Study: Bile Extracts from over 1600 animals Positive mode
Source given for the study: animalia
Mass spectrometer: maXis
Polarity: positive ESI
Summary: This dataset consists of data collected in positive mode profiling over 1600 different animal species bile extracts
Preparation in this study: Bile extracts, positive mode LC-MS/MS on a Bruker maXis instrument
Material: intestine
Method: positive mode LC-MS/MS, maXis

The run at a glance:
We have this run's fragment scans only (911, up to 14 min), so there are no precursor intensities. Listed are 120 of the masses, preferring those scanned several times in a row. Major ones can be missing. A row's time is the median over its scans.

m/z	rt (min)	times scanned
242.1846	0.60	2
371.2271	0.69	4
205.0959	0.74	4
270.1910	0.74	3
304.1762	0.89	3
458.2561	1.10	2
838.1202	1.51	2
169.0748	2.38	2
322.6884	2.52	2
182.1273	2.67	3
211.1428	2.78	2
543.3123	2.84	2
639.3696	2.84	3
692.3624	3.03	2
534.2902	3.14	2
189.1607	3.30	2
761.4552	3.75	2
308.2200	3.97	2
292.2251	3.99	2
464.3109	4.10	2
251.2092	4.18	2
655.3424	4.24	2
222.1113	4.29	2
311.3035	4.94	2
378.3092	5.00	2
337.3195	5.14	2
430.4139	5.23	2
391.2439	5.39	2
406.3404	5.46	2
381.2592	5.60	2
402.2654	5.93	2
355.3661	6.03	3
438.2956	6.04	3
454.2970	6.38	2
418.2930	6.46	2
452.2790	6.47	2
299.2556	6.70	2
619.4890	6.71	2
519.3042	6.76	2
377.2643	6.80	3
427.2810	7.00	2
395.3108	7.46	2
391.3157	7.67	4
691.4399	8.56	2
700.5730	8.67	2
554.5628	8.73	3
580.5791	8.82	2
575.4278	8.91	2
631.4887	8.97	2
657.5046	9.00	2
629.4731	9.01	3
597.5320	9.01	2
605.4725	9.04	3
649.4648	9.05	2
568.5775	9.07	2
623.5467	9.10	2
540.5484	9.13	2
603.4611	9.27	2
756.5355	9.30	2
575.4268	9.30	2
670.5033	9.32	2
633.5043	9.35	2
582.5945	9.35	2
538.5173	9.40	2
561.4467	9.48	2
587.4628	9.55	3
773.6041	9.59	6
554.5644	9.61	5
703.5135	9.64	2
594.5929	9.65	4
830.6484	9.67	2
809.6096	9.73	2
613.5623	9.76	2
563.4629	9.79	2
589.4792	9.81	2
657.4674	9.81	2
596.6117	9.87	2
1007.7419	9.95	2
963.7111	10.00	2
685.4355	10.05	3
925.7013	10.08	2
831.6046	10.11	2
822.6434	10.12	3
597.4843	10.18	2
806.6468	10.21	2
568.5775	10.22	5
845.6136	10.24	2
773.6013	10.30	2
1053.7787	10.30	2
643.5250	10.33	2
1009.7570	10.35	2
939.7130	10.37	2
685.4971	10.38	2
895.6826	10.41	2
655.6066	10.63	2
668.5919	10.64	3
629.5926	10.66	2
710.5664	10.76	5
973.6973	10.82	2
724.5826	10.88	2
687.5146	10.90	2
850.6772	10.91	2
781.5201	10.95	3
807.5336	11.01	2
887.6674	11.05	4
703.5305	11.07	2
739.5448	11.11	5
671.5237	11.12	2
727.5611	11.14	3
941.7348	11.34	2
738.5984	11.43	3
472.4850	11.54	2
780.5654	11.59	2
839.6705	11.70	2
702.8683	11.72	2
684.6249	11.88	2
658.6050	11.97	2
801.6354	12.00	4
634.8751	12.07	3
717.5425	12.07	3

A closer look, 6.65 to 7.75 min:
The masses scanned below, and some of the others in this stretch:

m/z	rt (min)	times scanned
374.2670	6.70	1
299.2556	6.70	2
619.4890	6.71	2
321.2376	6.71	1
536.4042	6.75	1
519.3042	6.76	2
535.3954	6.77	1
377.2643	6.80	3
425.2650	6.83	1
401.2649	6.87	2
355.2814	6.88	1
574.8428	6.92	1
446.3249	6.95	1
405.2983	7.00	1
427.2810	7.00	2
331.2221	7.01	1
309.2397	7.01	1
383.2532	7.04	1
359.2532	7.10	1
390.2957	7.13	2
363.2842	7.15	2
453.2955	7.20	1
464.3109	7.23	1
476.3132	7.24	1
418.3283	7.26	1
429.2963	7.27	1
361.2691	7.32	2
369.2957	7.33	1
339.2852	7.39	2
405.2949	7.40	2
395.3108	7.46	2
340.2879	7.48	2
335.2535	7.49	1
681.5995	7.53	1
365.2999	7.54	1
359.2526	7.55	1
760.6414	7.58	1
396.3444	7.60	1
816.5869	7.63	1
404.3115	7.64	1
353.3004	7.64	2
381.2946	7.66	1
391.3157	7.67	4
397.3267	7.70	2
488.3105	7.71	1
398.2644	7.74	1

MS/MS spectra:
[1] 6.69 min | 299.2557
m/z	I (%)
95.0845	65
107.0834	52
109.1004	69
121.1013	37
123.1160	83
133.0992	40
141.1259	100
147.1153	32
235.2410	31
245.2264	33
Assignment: Tentatively 10-Oxooctadecanoic acid, CCCCCCCCC(=O)CCCCCCCCC(=O)O (C18H34O3, [M+H]+). Class: Fatty Acyls.
Possible structures for C18H34O3 [M+H]+ (probability):
10-Oxooctadecanoic acid, CCCCCCCCC(=O)CCCCCCCCC(=O)O (0.61)
something else (0.39)

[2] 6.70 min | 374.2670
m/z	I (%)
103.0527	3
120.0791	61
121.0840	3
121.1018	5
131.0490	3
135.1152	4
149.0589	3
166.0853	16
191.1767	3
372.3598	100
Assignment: Ion C23H36NO3+, likely [M+H]+ of C23H35NO3; structure open.

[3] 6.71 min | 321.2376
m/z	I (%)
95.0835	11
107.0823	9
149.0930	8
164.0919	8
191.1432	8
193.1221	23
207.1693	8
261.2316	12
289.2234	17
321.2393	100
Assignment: Appears at about the same time as scan 1, and the two masses fit one molecule, C18H34O3, as [M+H]+ there and [M+Na]+ here. Going by this scan only: Tentative composition C20H33O3+. A better scan would help confirm this.

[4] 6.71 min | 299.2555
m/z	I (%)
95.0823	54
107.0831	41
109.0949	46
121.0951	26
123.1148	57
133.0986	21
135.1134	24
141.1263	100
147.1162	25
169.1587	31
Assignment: Tentative composition C18H35O3+. Some main peaks are unassigned, so the spectrum may be mixed.

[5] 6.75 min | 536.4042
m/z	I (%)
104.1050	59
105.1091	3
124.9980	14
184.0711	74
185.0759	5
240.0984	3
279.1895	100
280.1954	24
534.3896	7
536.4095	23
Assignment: Ion C28H59NO6P+, likely [M+H]+ of C28H58NO6P; structure open.

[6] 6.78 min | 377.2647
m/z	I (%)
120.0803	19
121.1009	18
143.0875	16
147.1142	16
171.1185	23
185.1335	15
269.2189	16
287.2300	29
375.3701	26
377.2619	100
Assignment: Low-mass fragments fit 121.1009 C9H13+, 120.0803 C8H10N+.

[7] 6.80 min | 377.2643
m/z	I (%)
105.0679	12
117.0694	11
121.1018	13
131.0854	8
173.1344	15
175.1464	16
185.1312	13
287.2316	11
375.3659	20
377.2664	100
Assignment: Composition C21H38NaO4+; not identified further. Another ion of the same compound would help confirm this.

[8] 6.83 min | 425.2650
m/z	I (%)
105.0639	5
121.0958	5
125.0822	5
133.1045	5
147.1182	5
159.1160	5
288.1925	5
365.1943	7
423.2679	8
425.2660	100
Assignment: Composition C20H42O7P+; not identified further. A better scan would help confirm this.

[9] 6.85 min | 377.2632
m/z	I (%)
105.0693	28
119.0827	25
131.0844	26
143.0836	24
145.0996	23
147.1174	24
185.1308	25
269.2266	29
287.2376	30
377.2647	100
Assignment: Composition C21H38NaO4+; not identified further. Another ion of the same compound would help confirm this.

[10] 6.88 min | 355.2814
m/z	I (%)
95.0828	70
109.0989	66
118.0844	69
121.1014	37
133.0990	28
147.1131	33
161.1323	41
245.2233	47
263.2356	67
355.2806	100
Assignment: Composition C21H39O4+; not identified further. A better scan would help confirm this.

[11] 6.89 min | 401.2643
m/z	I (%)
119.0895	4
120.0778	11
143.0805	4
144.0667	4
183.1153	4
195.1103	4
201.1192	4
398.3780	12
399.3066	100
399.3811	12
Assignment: Tentative composition C25H37O4+. A better scan would help confirm this. Some main peaks are unassigned, so the spectrum may be mixed.

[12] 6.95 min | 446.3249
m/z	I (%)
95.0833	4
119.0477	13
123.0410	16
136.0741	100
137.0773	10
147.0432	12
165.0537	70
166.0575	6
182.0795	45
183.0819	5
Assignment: Composition C27H44NO4+; not identified further. Class: Carboxylic acids and derivatives.

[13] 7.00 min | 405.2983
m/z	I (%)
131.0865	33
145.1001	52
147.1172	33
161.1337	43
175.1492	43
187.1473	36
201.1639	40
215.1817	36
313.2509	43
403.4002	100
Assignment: Tentative composition C25H41O4+.

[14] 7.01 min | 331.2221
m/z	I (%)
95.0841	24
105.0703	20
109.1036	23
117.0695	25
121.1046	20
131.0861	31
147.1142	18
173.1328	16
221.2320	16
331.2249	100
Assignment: Composition C19H32NaO3+; not identified further. Another ion of the same compound would help confirm this.

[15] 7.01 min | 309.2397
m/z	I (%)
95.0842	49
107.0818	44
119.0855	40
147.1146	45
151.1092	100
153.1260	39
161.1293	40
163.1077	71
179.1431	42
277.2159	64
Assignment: Tentative composition C19H33O3+. Some main peaks are unassigned, so the spectrum may be mixed.

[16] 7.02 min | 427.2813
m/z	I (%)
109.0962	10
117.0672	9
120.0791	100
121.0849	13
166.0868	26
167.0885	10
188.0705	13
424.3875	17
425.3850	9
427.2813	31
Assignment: No confident match or formula.

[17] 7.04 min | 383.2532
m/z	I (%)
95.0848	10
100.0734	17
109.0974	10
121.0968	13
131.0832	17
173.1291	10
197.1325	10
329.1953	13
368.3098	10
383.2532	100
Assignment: Tentative composition C25H35O3+. A better scan would help confirm this.

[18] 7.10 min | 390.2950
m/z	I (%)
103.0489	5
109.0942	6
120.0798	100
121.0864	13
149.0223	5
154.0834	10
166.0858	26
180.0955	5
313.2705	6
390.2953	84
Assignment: Likely Phe-C15:0, CCCCCCCCCCCCCCC(=O)NC(Cc1ccccc1)C(=O)O or a close isomer (C24H39NO3, [M+H]+). Class: Carboxylic acids and derivatives.
Possible structures for C24H39NO3 [M+H]+ (probability):
Phe-C15:0, CCCCCCCCCCCCCCC(=O)NC(Cc1ccccc1)C(=O)O (0.28)
methyl 3-phenyl-2-(tetradecanoylamino)propanoate, CCCCCCCCCCCCCC(=O)NC(Cc1ccccc1)C(=O)OC (0.03)
something else (0.69)

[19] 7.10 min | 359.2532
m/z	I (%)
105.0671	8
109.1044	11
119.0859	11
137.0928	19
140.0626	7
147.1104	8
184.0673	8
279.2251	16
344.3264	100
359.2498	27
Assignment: Low-mass fragments fit 119.0859 C9H11+.

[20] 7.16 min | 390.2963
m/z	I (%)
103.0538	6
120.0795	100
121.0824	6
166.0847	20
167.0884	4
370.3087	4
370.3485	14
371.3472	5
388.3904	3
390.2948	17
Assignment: Tentatively Phe-C15:0, CCCCCCCCCCCCCCC(=O)NC(Cc1ccccc1)C(=O)O or a related isomer (C24H39NO3, [M+H]+). A better scan would help confirm this.
Possible structures for C24H39NO3 [M+H]+ (probability):
Phe-C15:0, CCCCCCCCCCCCCCC(=O)NC(Cc1ccccc1)C(=O)O (0.20)
something else (0.80)

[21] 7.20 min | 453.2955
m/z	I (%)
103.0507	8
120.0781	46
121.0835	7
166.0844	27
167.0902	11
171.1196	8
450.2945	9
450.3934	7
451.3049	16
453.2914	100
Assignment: Tentative composition C27H42NaO4+. Another ion of the same compound would help confirm this.

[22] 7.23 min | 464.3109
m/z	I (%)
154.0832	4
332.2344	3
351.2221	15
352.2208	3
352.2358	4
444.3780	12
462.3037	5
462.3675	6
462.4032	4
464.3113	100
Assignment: Composition C28H43NNaO3+; not identified further. Another ion of the same compound would help confirm this.

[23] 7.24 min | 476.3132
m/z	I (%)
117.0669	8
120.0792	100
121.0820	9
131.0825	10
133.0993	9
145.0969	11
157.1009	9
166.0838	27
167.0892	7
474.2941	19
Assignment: C31H41NO3, seen as [M+H]+: FA 22:6 amide of phenylalanine. Class: N-acyl amide.

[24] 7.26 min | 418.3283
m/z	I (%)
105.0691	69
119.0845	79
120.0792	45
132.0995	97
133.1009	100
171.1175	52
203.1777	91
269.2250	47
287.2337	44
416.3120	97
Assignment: Probably FA 20:4 amide of leucine, C26H43NO3, as [M+H]+.

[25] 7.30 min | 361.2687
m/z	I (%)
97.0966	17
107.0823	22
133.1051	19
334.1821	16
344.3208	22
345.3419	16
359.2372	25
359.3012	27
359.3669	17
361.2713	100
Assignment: Tentative composition C21H38NaO3+. Another ion of the same compound would help confirm this.

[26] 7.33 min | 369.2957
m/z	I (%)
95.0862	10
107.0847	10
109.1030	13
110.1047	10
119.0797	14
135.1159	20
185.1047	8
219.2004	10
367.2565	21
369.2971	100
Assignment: Low-mass fragments fit 135.1159 C10H15+, 119.0797 C4H11N2O2+, 107.0847 C8H11+, 95.0862 C7H11+.

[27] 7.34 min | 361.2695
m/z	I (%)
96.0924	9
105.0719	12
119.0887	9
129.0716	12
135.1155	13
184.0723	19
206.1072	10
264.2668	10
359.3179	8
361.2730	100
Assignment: Unknown.

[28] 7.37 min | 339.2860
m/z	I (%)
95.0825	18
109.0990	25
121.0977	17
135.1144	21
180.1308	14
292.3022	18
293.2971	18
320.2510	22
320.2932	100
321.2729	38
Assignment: Tentative composition C21H39O3+. A better scan would help confirm this.

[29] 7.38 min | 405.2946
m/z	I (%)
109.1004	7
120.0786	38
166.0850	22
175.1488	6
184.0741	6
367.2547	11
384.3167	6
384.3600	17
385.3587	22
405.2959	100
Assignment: Low-mass fragments fit 109.1004 C8H13+.

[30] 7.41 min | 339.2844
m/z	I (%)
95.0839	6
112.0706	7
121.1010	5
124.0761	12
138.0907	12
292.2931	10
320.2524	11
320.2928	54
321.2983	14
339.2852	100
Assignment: Tentative composition C21H39O3+. A better scan would help confirm this.

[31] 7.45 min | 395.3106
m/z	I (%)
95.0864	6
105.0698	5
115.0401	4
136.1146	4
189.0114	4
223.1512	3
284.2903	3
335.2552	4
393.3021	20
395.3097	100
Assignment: Tentative composition C22H44NaO4+. Another ion of the same compound would help confirm this.

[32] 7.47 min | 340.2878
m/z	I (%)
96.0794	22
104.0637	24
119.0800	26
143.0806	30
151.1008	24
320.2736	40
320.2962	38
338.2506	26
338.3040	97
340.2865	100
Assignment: Low-mass fragments fit 119.0800 C4H11N2O2+.

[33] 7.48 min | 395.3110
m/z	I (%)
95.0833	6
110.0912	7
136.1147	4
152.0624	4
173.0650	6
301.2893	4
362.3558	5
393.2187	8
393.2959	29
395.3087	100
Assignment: Tentative composition C22H44NaO4+. Another ion of the same compound would help confirm this.

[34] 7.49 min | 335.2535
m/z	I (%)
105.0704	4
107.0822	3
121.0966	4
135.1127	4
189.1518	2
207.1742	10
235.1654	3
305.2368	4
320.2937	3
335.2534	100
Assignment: Low-mass fragments fit 105.0704 C8H9+.

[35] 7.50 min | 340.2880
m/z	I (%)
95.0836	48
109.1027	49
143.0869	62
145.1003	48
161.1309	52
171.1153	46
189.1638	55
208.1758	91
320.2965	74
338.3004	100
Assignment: Not annotated.

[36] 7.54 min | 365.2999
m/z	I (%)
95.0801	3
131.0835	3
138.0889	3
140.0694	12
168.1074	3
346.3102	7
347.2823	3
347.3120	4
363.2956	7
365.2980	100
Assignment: Not annotated.

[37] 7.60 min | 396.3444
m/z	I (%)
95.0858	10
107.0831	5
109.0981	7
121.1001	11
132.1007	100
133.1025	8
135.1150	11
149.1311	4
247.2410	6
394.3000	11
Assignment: Ion C24H46NO3+, likely [M+H]+ of C24H45NO3; structure open.

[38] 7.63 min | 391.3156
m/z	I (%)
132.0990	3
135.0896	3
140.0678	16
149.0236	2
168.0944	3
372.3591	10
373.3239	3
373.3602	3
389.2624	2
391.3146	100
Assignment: Unassigned.

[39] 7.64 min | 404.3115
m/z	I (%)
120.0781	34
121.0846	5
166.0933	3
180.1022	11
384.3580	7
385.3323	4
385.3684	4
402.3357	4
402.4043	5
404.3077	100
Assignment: Formula candidates: C25H42NO3+, score 0.17. Low-mass fragments fit 121.0846 C5H13O3+.

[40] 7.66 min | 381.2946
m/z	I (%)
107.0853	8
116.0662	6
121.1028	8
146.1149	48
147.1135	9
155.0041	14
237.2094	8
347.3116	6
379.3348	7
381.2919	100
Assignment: Composition C21H42NaO4+; not identified further. Another ion of the same compound would help confirm this.

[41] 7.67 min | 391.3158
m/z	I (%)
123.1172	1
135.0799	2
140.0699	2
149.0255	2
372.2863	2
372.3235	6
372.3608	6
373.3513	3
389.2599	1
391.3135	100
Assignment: Low-mass fragments fit 123.1172 C9H15+.

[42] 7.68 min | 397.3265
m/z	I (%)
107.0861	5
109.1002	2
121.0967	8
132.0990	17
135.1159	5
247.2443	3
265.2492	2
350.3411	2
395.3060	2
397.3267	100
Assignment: Low-mass fragments fit 135.1159 C10H15+, 109.1002 C8H13+, 107.0861 C8H11+.

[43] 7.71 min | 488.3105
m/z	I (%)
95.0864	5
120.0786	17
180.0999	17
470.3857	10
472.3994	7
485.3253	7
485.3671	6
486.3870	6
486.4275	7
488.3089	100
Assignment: Tentative composition C30H43NNaO3+. Another ion of the same compound would help confirm this.

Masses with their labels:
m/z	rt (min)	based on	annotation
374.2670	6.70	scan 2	probably C23H35NO3 [M+H]+
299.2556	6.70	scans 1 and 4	tentatively 10-Oxooctadecanoic acid, C18H34O3 [M+H]+
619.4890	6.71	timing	probably [2M+Na]+ of the molecule that gives 299.2556 (tentatively 10-Oxooctadecanoic acid)
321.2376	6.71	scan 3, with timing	tentatively C20H33O3+, though it may just be [M+Na]+ of the molecule that gives 299.2556 (tentatively 10-Oxooctadecanoic acid)
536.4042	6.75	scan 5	probably C28H58NO6P [M+H]+
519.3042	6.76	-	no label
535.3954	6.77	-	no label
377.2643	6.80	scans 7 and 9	probably C21H38NaO4+
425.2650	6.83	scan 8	probably C20H42O7P+
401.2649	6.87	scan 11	tentatively C25H37O4+ (the spectrum may be mixed)
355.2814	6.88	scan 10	probably C21H39O4+
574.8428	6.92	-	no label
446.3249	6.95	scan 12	C27H44NO4+
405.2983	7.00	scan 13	tentatively C25H41O4+
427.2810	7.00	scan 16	no label
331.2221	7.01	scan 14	probably C19H32NaO3+
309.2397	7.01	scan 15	tentatively C19H33O3+ (the spectrum may be mixed)
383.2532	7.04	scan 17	tentatively C25H35O3+
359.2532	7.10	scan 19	no label
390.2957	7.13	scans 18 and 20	likely Phe-C15:0 or an isomer, C24H39NO3 [M+H]+
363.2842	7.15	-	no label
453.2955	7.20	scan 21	tentatively C27H42NaO4+
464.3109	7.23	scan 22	probably C28H43NNaO3+
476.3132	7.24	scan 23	putatively FA 22:6 amide of phenylalanine, C31H41NO3 [M+H]+
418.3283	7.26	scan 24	likely FA 20:4 amide of leucine, C26H43NO3 [M+H]+
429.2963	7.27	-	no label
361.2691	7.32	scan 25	tentatively C21H38NaO3+
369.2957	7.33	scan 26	no label
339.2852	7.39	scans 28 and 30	tentatively C21H39O3+
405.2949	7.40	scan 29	no label
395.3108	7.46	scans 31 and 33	tentatively C22H44NaO4+
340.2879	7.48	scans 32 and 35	no label
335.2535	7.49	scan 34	no label
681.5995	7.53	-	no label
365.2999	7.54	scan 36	no label
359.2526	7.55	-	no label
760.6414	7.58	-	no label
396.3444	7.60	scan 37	probably C24H45NO3 [M+H]+
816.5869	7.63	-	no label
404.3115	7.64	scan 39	no label
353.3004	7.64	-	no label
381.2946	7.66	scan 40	probably C21H42NaO4+
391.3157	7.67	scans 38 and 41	no label
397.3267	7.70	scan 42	no label
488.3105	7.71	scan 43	tentatively C30H43NNaO3+
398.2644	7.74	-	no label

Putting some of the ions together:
- At 6.70 min, 2 masses probably come from one molecule, tentatively 10-Oxooctadecanoic acid (C18H34O3): 299.2556 [M+H]+ and 619.4890 [2M+Na]+.